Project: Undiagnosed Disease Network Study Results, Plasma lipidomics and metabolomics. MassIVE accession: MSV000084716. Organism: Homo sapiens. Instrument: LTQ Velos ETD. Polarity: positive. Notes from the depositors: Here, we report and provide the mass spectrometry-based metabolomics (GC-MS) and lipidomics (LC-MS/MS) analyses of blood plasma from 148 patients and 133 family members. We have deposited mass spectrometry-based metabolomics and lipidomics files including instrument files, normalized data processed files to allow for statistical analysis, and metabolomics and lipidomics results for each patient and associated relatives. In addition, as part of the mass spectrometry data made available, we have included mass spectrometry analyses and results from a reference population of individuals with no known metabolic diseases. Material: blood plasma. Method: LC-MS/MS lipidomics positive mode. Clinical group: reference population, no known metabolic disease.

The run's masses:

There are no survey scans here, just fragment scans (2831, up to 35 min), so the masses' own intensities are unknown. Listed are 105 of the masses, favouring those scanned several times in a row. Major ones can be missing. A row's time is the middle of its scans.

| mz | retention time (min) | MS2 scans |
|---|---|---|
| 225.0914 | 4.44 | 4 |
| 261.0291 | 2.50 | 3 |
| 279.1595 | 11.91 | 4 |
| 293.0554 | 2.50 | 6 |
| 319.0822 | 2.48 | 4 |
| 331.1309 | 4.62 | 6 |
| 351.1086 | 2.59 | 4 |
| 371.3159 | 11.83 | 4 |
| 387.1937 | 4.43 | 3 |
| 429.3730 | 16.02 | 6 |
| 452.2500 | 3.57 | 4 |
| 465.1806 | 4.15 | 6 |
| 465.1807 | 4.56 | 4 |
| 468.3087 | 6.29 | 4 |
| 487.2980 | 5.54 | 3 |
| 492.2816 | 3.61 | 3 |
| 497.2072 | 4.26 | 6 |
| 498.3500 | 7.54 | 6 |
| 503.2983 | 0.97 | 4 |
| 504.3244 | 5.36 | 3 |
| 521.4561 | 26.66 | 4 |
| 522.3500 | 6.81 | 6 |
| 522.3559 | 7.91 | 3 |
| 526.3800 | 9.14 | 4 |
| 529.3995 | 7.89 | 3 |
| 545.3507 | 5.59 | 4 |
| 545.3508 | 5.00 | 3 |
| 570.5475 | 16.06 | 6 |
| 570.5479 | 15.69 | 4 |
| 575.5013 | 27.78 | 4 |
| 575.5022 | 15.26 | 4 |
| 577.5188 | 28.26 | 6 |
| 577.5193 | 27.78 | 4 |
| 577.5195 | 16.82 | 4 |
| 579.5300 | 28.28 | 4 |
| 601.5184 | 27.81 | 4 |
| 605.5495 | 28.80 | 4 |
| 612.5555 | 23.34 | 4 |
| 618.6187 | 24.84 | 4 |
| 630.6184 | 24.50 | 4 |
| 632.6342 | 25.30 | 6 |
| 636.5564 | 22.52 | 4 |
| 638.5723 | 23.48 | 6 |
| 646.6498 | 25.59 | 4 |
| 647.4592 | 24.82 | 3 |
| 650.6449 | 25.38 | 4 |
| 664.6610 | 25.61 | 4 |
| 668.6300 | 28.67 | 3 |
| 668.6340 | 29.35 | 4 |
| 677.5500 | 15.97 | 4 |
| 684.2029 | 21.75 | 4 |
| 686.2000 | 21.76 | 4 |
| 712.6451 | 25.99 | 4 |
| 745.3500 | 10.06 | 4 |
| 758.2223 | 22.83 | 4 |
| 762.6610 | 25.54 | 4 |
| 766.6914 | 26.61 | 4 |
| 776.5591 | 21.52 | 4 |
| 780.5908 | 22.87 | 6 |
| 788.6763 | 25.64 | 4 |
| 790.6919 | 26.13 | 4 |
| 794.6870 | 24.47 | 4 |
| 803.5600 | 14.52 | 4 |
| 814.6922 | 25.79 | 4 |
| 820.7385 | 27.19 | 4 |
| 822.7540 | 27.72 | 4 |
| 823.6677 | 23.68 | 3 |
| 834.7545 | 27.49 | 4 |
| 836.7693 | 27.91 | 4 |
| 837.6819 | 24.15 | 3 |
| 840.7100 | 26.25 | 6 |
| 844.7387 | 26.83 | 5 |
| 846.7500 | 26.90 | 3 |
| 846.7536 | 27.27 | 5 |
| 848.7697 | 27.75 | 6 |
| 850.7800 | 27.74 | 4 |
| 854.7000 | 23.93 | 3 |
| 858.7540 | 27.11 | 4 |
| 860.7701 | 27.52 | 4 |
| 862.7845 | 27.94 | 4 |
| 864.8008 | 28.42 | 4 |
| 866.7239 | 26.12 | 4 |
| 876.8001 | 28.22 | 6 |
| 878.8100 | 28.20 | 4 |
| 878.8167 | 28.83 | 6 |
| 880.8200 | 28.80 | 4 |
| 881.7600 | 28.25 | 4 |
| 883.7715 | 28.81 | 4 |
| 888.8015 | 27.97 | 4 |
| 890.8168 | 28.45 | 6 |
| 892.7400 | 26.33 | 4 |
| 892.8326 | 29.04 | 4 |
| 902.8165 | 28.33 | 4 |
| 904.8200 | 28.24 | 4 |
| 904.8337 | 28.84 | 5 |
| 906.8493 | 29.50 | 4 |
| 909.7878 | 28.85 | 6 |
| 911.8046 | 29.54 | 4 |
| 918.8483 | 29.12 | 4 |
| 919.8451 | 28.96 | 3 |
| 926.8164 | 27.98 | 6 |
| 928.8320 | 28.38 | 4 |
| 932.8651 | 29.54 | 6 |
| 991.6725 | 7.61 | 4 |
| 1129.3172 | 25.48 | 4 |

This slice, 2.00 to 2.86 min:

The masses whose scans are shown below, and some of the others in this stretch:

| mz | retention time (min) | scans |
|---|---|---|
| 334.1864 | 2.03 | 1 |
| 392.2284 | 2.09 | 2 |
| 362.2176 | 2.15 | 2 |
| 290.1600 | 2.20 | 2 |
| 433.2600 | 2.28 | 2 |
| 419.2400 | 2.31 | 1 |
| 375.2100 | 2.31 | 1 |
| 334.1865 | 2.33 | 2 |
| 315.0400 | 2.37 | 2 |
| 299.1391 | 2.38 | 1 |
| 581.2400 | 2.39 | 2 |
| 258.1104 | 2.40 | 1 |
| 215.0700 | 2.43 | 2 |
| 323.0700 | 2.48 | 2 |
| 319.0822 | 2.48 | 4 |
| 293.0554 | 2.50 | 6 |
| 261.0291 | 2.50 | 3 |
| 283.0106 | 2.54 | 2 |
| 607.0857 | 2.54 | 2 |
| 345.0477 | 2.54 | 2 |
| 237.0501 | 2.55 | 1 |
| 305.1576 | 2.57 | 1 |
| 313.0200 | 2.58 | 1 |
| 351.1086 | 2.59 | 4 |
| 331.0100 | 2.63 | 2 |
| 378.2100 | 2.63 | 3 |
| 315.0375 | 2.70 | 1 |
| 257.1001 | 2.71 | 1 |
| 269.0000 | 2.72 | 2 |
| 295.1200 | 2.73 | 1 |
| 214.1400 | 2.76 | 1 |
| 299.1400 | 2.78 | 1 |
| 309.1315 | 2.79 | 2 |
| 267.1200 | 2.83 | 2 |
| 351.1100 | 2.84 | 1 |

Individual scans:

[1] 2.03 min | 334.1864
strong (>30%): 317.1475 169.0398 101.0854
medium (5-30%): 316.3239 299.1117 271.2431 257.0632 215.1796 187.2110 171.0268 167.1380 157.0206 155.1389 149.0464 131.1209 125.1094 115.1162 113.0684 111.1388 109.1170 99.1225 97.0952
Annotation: Best ion formula, uncertain: C15H28NO7+. This scan alone may not settle the call. Much of the strong signal is not assigned to this ion.

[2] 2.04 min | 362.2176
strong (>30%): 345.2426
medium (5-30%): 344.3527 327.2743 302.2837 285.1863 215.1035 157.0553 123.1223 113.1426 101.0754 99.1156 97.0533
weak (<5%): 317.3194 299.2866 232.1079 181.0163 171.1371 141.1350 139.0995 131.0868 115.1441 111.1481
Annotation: Ion formula C17H32NO7+; adduct and structure open. This scan alone may not settle the call. Much of the strong signal is not assigned to this ion.

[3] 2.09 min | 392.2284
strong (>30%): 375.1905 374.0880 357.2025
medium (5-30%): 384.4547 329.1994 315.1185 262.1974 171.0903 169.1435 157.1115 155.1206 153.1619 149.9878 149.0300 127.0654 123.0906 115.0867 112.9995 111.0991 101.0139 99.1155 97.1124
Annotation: Best ion formula, uncertain: C18H34NO8+. This scan alone may not settle the call. Much of the strong signal is not assigned to this ion.

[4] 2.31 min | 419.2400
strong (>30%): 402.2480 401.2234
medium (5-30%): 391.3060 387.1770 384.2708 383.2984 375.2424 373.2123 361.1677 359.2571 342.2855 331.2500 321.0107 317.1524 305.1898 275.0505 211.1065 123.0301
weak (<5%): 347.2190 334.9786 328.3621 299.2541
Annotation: Best ion formula, uncertain: C22H36NaO6+. Much of the strong signal is not assigned to this ion.

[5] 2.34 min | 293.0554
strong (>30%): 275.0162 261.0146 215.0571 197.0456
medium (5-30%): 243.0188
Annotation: Reads as inorganic or metal-containing ion. This scan alone may not settle the call.

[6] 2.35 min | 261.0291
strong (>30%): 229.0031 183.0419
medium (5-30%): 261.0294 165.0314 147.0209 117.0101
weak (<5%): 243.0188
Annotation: Reads as metal adduct ion.

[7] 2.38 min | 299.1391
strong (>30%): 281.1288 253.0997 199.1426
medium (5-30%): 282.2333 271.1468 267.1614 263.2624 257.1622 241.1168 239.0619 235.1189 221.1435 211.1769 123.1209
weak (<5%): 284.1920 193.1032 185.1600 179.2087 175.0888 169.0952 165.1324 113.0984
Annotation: Likely formula C17H18N2O3 ([M+H]+, ion C17H19N2O3+).

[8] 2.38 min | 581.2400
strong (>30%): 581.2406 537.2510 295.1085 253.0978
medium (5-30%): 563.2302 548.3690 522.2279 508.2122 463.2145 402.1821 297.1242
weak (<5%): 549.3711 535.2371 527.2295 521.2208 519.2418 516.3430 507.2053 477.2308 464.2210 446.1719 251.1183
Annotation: Likely formula C33H32N4O6 ([M+H]+, ion C33H33N4O6+). Class: Tetrapyrroles and derivatives.
Peak assignments: 581.2406 = C33H33N4O6+ precursor | 563.2302 = C33H31N4O5+ (H2O lost) | 537.2510 = C32H33N4O4+ (CO2 lost) | 535.2371 = C32H31N4O4+ (CH2O2 lost) | 527.2295 = C30H31N4O5+ (C3H2O lost) | 519.2418 = C32H31N4O3+ (CH2O3 lost) | 508.2122 = C32H30NO5+ (CH3N3O lost) | 446.1719 = C25H24N3O5+ | 402.1821 = C24H24N3O3+ | 297.1242 = C17H17N2O3+ | 295.1085 = C17H15N2O3+ | 253.0978 = C15H13N2O2+ | 251.1183 = C16H15N2O+

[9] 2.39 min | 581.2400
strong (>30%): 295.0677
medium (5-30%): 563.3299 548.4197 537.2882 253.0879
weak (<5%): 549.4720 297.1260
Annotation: Best ion formula, uncertain: C33H33N4O6+. Class: Tetrapyrroles and derivatives. This scan alone may not settle the call.
Peak assignments: 295.0677 = C11H11N4O6+ | 253.0879 = C19H11N+•

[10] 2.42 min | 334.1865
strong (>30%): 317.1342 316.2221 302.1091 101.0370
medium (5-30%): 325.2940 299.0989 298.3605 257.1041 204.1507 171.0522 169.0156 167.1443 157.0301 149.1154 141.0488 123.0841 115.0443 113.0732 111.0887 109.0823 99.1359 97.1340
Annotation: Ion formula C15H28NO7+; adduct and structure open. This scan alone may not settle the call. Much of the strong signal is not assigned to this ion.

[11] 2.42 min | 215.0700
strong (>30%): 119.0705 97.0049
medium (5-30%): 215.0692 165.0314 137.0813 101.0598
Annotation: Fragments with one fitting formula: 119.0705 C5H11O3+.

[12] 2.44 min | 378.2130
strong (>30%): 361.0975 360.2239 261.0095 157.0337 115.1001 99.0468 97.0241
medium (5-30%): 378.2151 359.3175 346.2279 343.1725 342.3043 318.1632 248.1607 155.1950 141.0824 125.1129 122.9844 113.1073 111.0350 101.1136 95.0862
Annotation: Fragments with one fitting formula: 113.1073 C6H13N2+, 95.0862 C7H11+.

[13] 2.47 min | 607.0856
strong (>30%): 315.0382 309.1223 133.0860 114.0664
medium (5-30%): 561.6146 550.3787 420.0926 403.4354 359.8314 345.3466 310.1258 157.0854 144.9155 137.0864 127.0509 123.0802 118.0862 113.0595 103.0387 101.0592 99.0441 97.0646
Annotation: Fragments with one fitting formula: 133.0860 C6H13O3+, 118.0862 C5H12NO2+, 114.0664 C4H8N3O+, 103.0387 C4H7O3+, 99.0441 C5H7O2+.

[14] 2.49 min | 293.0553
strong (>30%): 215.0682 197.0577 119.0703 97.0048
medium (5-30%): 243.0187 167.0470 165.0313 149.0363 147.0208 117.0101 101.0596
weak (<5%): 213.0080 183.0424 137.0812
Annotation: Reads as inorganic or metal-containing ion. This scan alone may not settle the call.

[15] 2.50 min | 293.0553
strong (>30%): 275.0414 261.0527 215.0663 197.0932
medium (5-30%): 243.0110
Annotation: Reads as inorganic or metal-containing ion. This scan alone may not settle the call.

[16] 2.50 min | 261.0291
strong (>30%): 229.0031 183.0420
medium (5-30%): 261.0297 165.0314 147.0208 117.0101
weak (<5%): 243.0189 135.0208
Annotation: Reads as metal adduct ion.

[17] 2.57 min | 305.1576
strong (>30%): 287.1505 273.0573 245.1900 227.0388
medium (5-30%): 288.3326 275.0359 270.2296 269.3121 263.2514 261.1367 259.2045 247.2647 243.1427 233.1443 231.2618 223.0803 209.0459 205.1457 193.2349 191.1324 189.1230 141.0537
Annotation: Best ion formula, uncertain: C12H26NaO7+. Another ion of the same compound would help confirm this. Much of the strong signal is not assigned to this ion.

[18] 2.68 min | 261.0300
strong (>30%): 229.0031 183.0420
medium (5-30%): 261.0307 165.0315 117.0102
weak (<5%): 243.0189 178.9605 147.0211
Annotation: Reads as metal adduct ion.

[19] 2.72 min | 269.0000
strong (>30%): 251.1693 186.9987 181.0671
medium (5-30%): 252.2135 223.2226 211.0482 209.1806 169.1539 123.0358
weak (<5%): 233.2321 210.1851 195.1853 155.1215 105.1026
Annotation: Best ion formula, uncertain: C10H7Cl2N4O+. This scan alone may not settle the call. Much of the strong signal is not assigned to this ion.

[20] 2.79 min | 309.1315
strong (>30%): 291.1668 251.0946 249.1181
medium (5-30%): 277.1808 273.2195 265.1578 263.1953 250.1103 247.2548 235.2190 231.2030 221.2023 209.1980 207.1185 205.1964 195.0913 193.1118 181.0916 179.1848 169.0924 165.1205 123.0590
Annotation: Ion formula C14H22NaO6+; adduct and structure open. This scan alone may not settle the call. Much of the strong signal is not assigned to this ion.

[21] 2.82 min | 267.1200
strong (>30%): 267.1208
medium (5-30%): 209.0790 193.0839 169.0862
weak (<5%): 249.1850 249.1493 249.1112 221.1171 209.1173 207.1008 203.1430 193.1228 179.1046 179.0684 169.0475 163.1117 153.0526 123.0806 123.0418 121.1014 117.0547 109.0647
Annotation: Likely formula C12H20O5 ([M+Na]+, ion C12H20NaO5+).
Peak assignments: 267.1208 = C12H20NaO5+ precursor | 249.1112 = C12H18NaO4+ (H2O lost) | 209.1173 = C12H17O3+ | 209.0790 = C9H14NaO4+ (C3H6O lost) | 193.1228 = C12H17O2+ | 193.0839 = C9H14NaO3+ (C3H6O2 lost) | 179.1046 = C9H16NaO2+ (C3H4O3 lost) | 179.0684 = C8H12NaO3+ (C4H8O2 lost) | 169.0862 = C9H13O3+ (C3H7NaO2 lost) | 169.0475 = C6H10NaO4+ (C6H10O lost) | 163.1117 = C11H15O+ | 153.0526 = C6H10NaO3+ | 123.0806 = C8H11O+ | 123.0418 = C5H8NaO2+ | 121.1014 = C9H13+ | 117.0547 = C5H9O3+ | 109.0647 = C7H9O+

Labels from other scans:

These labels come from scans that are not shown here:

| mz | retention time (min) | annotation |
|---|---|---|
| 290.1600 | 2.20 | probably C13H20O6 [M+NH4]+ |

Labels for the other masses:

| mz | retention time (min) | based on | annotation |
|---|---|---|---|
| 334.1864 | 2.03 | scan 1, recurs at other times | tentatively C15H28NO7+ (the spectrum may be mixed) (perhaps background, or a peak's tail) |
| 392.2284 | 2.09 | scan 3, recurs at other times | tentatively C18H34NO8+ (the spectrum may be mixed) (perhaps background, or a peak's tail) |
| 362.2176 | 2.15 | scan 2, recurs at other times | probably C17H32NO7+ (the spectrum may be mixed) (perhaps background, or a peak's tail) |
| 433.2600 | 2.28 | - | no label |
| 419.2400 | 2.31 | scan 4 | tentatively C22H36NaO6+ (the spectrum may be mixed) |
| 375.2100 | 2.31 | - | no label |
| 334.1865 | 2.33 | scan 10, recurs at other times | probably C15H28NO7+ (the spectrum may be mixed) (perhaps background, or a peak's tail) |
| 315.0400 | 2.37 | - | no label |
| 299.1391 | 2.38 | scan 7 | probably C17H18N2O3 [M+H]+ |
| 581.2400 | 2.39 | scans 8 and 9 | probably C33H32N4O6 [M+H]+ |
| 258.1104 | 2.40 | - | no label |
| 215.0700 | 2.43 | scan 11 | no label |
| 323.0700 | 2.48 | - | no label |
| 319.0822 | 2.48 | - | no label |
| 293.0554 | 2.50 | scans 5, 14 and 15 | probably an inorganic or metal-containing ion |
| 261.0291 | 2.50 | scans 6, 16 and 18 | probably a metal adduct ion |
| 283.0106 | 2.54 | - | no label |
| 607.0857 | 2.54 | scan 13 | no label |
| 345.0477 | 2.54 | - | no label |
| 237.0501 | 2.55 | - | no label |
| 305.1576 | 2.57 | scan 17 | tentatively C12H26NaO7+ (the spectrum may be mixed) |
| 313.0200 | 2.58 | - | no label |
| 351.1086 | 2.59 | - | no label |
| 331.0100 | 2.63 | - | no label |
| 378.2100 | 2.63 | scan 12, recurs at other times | no label (perhaps background, or a peak's tail) |
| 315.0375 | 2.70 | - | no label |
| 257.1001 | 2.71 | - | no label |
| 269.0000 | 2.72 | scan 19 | tentatively C10H7Cl2N4O+ (the spectrum may be mixed) |
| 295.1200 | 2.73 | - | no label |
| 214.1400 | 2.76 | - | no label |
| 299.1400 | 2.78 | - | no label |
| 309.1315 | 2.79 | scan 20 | probably C14H22NaO6+ (the spectrum may be mixed) |
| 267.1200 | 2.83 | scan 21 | probably C12H20O5 [M+Na]+ |
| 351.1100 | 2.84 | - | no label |